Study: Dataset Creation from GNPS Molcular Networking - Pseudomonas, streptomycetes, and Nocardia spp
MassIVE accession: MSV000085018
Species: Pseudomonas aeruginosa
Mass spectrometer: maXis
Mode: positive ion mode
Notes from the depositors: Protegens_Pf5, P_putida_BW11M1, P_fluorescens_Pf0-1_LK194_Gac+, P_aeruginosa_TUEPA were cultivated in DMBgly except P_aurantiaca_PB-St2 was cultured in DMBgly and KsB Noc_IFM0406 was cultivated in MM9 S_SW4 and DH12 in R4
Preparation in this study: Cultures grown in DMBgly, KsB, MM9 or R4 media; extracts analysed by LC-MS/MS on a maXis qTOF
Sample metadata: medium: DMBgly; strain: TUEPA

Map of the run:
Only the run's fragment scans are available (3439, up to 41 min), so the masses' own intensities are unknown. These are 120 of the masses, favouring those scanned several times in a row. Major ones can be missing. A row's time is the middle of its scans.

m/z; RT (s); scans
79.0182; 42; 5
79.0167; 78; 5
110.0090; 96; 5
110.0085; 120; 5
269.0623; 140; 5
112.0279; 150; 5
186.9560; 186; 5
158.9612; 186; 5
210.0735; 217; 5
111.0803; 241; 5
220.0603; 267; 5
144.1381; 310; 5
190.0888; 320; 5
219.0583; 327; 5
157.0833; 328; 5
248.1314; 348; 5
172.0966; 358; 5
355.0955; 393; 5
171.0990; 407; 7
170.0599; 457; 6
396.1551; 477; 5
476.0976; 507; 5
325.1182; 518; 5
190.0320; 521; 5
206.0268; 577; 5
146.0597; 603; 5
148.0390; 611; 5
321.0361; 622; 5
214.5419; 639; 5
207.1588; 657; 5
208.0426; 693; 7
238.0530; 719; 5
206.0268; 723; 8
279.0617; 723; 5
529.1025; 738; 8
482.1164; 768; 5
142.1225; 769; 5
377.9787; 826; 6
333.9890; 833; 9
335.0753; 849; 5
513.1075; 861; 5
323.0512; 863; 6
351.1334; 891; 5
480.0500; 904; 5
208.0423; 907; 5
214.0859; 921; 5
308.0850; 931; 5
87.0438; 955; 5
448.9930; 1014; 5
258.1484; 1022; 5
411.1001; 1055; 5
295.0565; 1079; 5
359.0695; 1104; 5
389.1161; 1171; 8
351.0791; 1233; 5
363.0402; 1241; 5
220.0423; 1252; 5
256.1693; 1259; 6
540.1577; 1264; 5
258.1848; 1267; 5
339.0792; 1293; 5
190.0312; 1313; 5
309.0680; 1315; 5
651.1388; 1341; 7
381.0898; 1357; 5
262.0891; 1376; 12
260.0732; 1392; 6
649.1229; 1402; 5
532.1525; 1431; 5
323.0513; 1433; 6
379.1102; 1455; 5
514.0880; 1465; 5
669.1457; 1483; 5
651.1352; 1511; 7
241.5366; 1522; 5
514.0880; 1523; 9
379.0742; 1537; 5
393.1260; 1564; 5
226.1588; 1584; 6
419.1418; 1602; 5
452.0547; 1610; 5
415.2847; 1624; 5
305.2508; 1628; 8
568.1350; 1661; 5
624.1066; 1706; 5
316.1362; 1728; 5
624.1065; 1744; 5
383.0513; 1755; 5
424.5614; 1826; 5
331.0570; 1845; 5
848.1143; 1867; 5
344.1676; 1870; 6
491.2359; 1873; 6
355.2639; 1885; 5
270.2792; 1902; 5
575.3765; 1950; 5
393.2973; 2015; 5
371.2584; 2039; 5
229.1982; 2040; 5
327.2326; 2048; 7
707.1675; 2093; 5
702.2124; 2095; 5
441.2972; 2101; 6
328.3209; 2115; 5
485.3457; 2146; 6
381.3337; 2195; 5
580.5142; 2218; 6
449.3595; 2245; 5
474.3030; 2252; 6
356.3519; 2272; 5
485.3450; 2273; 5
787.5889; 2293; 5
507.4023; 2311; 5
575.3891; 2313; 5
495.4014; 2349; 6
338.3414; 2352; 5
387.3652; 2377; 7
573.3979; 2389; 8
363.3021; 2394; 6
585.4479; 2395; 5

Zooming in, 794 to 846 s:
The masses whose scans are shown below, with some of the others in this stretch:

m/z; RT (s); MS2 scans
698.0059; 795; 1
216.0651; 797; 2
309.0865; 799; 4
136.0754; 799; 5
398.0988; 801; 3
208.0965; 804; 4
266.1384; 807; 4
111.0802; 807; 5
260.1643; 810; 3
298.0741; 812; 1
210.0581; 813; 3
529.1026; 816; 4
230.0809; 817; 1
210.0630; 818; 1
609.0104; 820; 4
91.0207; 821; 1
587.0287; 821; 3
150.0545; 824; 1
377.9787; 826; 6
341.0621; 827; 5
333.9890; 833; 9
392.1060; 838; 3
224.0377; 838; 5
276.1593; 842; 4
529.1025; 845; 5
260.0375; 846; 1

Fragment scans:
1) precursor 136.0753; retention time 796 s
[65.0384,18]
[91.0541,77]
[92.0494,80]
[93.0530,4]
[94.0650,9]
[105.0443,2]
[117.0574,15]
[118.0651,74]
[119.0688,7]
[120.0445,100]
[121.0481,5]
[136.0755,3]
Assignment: Ion formula C8H10NO+; adduct and structure open. Confidence 1.00.
Peaks: 136.0755 C8H10NO+ (precursor); 120.0445 C7H6NO+ (loss of CH4); 118.0651 C8H8N+ (loss of H2O); 117.0574 C8H7N+•; 94.0650 C6H8N+ (loss of C2H2O); 92.0494 C6H6N+ (loss of C2H4O); 91.0541 C7H7+ (loss of CH3NO); 65.0384 C5H5+ (loss of C3H5NO)

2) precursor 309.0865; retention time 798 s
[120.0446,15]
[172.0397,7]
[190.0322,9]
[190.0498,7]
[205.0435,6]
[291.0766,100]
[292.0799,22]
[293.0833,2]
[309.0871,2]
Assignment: Ion C17H13N2O4+, likely [M+H]+ of C17H12N2O4; structure open. Confidence 0.99. Class: Benzene and substituted derivatives.
Peaks: 309.0871 C17H13N2O4+ (precursor); 291.0766 C17H11N2O3+ (loss of H2O); 190.0498 C10H8NO3+; 172.0397 C10H6NO2+; 120.0446 C7H6NO+
Possible structures for C17H12N2O4 [M+H]+ (probability): 2-[(4-oxo-1H-quinoline-3-carbonyl)amino]benzoic acid, O=C(O)c1ccccc1NC(=O)c1c[nH]c2ccccc2c1=O, p=0.08; N=c1oc2ccccc2cc1C(=O)Nc1ccccc1C(=O)O (in silico), p=0.03; other, p=0.89

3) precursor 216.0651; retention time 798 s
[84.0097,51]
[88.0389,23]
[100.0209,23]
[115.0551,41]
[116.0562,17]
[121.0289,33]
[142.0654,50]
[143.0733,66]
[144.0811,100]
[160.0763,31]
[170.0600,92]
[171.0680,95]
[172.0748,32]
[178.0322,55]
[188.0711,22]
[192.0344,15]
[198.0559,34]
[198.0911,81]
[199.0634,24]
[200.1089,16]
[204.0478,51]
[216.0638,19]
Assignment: Ion C12H10NO3+, likely [M+H]+ of C12H9NO3; structure open. Confidence 0.81.
Peaks: 216.0638 C12H10NO3+ (precursor); 199.0634 C12H9NO2+•; 198.0559 C12H8NO2+ (loss of H2O); 188.0711 C11H10NO2+ (loss of CO); 171.0680 C11H9NO+•; 170.0600 C11H8NO+ (loss of CH2O2); 160.0763 C10H10NO+ (loss of C2O2); 144.0811 C10H10N+ (loss of C2O3); 143.0733 C10H9N+•; 142.0654 C10H8N+ (loss of C2H2O3); 121.0289 C7H5O2+ (loss of C5H5NO); 115.0551 C9H7+

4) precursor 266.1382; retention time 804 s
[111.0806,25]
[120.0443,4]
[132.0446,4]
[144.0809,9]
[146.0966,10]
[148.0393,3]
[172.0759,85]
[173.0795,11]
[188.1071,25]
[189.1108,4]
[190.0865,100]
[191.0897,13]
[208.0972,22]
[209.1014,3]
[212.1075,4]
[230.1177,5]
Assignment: Ion formula C14H20NO4+; adduct and structure open. Confidence 1.00.
Peaks: 230.1177 C14H16NO2+ (loss of 2 H2O); 208.0972 C11H14NO3+ (loss of C3H6O); 190.0865 C11H12NO2+ (loss of C3H8O2); 188.1071 C12H14NO+ (loss of C2H6O3); 172.0759 C11H10NO+; 146.0966 C10H12N+; 144.0809 C10H10N+; 132.0446 C8H6NO+; 120.0443 C7H6NO+; 111.0806 C7H11O+

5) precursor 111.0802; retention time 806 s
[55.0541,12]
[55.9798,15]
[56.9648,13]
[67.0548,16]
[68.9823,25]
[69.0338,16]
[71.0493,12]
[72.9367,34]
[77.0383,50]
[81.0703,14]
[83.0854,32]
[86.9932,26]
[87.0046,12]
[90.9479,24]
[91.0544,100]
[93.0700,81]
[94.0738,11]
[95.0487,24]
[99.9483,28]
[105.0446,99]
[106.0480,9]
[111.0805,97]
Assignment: Ion C7H11O+, likely [M+H]+ of C7H10O; structure open.

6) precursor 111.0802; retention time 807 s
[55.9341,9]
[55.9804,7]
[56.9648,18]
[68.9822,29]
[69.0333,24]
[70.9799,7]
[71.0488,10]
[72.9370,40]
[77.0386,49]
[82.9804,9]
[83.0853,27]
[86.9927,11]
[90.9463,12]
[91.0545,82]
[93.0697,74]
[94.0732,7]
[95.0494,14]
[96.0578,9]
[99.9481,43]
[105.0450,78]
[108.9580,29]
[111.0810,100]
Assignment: Ion C7H11O+, likely [M+H]+ of C7H10O; structure open.

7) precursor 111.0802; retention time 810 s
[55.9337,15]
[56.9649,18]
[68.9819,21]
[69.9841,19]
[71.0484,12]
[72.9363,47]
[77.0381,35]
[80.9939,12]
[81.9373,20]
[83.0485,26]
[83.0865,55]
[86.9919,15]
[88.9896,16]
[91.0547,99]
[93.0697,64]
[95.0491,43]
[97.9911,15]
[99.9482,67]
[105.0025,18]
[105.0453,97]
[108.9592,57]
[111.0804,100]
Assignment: Ion C7H11O+, likely [M+H]+ of C7H10O; structure open. Some main peaks are unassigned, so the spectrum may be mixed.

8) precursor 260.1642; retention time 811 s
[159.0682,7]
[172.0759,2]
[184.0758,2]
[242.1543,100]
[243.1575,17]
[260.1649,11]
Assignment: Ion C16H22NO2+, likely [M+H]+ of C16H21NO2; structure open. Confidence 0.98. Class: Quinolines and derivatives.
Peaks: 260.1649 C16H22NO2+ (precursor); 242.1543 C16H20NO+ (loss of H2O)

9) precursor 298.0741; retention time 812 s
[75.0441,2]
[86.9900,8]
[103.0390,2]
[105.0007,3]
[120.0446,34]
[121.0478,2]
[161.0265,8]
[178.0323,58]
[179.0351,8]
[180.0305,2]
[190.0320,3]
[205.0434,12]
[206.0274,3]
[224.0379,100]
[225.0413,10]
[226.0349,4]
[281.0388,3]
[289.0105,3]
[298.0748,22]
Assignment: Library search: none. Ranked ion formulas (unconfirmed): C13H16NO5S+, score 0.50. If right, neutral C13H15NO5S, [M+H]+. Assuming C13H16NO5S+: assigned ions: 224.0379 C10H10NO3S+, 178.0323 C9H8NOS+, 161.0265 C6H9O3S+, 120.0446 C7H6NO+, 86.9900 C3H3OS+.

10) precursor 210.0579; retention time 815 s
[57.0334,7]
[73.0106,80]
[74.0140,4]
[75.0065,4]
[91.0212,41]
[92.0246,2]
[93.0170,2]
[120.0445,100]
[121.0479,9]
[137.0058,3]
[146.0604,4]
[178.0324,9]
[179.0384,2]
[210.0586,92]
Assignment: Aerugine, C10H11NO2S, [M+H]+, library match (level 2). SMILES OCC1CSC(c2ccccc2O)=N1.
Peaks: 210.0586 C10H12NO2S+ (precursor); 178.0324 C9H8NOS+ (loss of CH4O); 146.0604 C9H8NO+ (loss of CH4OS); 137.0058 C7H5OS+ (loss of C3H7NO); 120.0445 C7H6NO+ (loss of C3H6OS); 91.0212 C3H7OS+; 73.0106 C3H5S+

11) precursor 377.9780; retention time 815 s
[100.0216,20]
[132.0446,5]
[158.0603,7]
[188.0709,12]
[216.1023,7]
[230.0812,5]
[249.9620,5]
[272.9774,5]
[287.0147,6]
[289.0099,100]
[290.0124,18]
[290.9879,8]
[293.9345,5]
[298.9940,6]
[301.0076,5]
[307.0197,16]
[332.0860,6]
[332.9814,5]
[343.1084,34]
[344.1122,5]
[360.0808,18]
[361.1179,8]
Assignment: Reads as iron adduct ion (FeC12H15O8Cl+). Confidence 0.82.

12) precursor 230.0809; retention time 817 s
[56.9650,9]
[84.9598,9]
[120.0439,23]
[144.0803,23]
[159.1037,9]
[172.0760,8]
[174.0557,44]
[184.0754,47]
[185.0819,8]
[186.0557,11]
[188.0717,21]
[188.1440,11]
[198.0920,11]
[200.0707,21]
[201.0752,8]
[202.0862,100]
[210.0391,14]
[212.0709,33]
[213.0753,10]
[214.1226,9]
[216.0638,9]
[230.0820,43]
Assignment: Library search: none. Ranked ion formulas (unconfirmed): C13H12NO3+, score 0.97. If right, neutral C13H11NO3, [M+H]+. Assuming C13H12NO3+: fragments: 212.0709 C13H10NO2+, 202.0862 C12H12NO2+, 200.0707 C12H10NO2+, 188.0717 C11H10NO2+, 186.0557 C11H8NO2+, 184.0754 C12H10NO+, 174.0557 C10H8NO2+, 172.0760 C11H10NO+, 144.0803 C10H10N+, 120.0439 C7H6NO+. Precursor loses H2O to 212.0709, CO to 202.0862, CH2O2 to 184.0754, C3H2O3 to 144.0803.

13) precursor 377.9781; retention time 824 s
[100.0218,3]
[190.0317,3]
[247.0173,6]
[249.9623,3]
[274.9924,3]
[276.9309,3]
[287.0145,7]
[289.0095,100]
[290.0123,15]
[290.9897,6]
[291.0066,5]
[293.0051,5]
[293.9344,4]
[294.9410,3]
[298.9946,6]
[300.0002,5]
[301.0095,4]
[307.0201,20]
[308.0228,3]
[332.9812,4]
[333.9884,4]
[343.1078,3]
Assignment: Reads as iron adduct ion (FeC12H15O8Cl+). Confidence 0.82.

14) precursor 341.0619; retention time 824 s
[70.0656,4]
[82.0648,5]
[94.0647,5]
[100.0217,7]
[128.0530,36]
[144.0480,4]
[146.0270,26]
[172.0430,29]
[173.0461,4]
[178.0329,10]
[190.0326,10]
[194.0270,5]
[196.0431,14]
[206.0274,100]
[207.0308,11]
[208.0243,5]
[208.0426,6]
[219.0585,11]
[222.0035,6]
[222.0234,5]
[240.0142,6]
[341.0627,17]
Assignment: Ion C14H17N2O4S2+, likely [M+H]+ of C14H16N2O4S2; structure open. Confidence 0.94. Class: Carboxylic acids and derivatives.
Peaks: 341.0627 C14H17N2O4S2+ (precursor); 240.0142 C10H10NO2S2+; 222.0035 C10H8NOS2+; 219.0585 C11H11N2OS+; 208.0426 C10H10NO2S+; 208.0243 C10H10NS2+; 206.0274 C10H8NO2S+; 196.0431 C9H10NO2S+; 194.0270 C9H8NO2S+; 178.0329 C9H8NOS+; 172.0430 C7H10NO2S+; 146.0270 C5H8NO2S+; 144.0480 C6H10NOS+; 128.0530 C6H10NS+; 100.0217 C4H6NS+; 94.0647 C6H8N+; 82.0648 C5H8N+

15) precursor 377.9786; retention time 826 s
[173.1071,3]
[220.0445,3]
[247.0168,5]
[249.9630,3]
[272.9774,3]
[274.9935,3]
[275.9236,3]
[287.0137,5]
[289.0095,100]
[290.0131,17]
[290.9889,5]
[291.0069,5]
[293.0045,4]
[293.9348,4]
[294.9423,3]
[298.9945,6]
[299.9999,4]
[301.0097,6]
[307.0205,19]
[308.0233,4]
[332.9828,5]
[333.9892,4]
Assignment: Reads as iron adduct ion (FeC12H15O8Cl+). Confidence 0.82.

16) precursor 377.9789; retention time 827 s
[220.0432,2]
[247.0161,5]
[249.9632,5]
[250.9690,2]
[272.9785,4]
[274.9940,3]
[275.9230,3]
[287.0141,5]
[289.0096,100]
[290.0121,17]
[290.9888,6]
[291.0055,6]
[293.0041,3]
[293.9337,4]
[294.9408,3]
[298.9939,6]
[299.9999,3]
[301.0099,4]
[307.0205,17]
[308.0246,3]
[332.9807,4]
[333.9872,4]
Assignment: Reads as iron adduct ion (FeC12H15O8Cl+). Confidence 0.82.

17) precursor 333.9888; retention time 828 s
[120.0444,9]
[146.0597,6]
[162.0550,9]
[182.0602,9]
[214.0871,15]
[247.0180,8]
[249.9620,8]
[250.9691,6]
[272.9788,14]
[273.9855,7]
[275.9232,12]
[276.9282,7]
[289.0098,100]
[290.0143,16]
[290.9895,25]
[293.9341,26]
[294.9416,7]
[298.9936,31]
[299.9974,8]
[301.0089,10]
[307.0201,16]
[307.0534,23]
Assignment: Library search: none. Ranked ion formulas (unconfirmed): C15H13BrNOS+, score 0.13.

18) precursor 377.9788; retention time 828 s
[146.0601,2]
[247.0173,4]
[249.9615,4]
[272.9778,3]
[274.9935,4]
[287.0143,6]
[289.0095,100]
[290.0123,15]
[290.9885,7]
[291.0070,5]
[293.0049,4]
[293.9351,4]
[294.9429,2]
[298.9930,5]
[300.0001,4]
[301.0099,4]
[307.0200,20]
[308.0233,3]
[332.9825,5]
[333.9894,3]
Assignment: Reads as iron adduct ion (FeC12H15O8Cl+). Confidence 0.82.

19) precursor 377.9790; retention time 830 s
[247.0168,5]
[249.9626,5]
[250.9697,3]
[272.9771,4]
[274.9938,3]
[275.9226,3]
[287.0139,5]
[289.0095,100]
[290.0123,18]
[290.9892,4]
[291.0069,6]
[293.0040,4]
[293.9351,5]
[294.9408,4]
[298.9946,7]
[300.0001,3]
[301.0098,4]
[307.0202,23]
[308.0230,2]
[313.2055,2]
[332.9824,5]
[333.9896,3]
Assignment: Reads as iron adduct ion (FeC12H15O8Cl+). Confidence 0.82.

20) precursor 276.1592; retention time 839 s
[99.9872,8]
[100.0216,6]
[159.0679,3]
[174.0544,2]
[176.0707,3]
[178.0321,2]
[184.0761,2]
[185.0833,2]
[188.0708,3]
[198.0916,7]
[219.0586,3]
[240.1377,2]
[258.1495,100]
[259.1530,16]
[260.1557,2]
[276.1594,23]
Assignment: Ion C16H22NO3+, likely [M+H]+ of C16H21NO3; structure open. Confidence 0.90. Class: Quinolines and derivatives.
Peaks: 276.1594 C16H22NO3+ (precursor); 258.1495 C16H20NO2+ (loss of H2O); 198.0916 C13H12NO+

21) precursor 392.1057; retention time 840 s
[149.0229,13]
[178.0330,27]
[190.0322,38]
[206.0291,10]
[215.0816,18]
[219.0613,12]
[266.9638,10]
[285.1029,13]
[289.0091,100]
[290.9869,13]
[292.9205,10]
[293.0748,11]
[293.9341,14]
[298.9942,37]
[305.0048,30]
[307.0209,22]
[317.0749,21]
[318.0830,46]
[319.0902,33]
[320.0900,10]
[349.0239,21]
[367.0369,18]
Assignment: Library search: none. Formula: undetermined. Precursor loses C2H5NO2 to 317.0749.

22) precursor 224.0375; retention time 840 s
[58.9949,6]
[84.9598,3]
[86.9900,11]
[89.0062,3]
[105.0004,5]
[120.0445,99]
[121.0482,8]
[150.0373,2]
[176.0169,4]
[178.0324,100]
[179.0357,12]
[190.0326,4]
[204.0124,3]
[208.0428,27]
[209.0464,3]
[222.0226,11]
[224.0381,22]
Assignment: [M+H]+ of C10H9NO3S. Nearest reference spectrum Dihydroaeruginoic acid, C1SC(c2ccccc2O)=NC1C(=O)O; the fit is partial, so an isomer is as likely.
Peaks: 224.0381 C10H10NO3S+ (precursor); 178.0324 C9H8NOS+ (loss of CH2O2); 120.0445 C7H6NO+; 105.0004 C3H5O2S+; 86.9900 C3H3OS+; 58.9949 C2H3S+

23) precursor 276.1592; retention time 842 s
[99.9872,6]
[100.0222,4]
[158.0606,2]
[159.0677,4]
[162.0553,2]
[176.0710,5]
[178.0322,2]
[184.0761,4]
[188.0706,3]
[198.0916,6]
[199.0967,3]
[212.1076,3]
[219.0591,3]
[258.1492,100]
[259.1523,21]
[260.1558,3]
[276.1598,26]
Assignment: Ion C16H22NO3+, likely [M+H]+ of C16H21NO3; structure open. Confidence 0.91. Class: Quinolines and derivatives.
Peaks: 276.1598 C16H22NO3+ (precursor); 258.1492 C16H20NO2+ (loss of H2O); 198.0916 C13H12NO+; 176.0710 C10H10NO2+

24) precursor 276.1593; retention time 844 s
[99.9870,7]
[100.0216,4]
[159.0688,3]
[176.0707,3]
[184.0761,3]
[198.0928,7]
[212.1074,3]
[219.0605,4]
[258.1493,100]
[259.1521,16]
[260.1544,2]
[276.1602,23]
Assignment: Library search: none. Ranked ion formulas (unconfirmed): C16H22NO3+, score 0.87. If right, neutral C16H21NO3, [M+H]+. Precursor loses H2O to 258.1493.

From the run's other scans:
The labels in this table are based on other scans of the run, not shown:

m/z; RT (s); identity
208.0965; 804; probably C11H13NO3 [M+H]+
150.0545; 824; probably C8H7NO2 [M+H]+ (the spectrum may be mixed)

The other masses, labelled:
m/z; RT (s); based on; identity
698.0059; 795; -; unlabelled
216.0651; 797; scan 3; probably C12H9NO3 [M+H]+
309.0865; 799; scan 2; probably C17H12N2O4 [M+H]+
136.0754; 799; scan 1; C8H10NO+
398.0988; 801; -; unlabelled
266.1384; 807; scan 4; C14H20NO4+
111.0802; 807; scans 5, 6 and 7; probably C7H10O [M+H]+
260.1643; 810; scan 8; probably C16H21NO2 [M+H]+
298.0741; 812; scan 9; unlabelled
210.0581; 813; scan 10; putatively Aerugine, C10H11NO2S [M+H]+
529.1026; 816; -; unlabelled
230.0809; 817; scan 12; unlabelled
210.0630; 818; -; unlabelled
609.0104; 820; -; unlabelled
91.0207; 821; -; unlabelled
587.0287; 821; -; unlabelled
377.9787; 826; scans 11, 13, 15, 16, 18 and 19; probably an iron adduct ion
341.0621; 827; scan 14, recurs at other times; probably C14H16N2O4S2 [M+H]+ (perhaps background, or a peak's tail)
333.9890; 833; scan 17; unlabelled
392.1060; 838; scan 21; unlabelled
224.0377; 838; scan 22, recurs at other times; tentatively Dihydroaeruginoic acid or an isomer, C10H9NO3S [M+H]+ (perhaps background, or a peak's tail)
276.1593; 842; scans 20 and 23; probably C16H21NO3 [M+H]+
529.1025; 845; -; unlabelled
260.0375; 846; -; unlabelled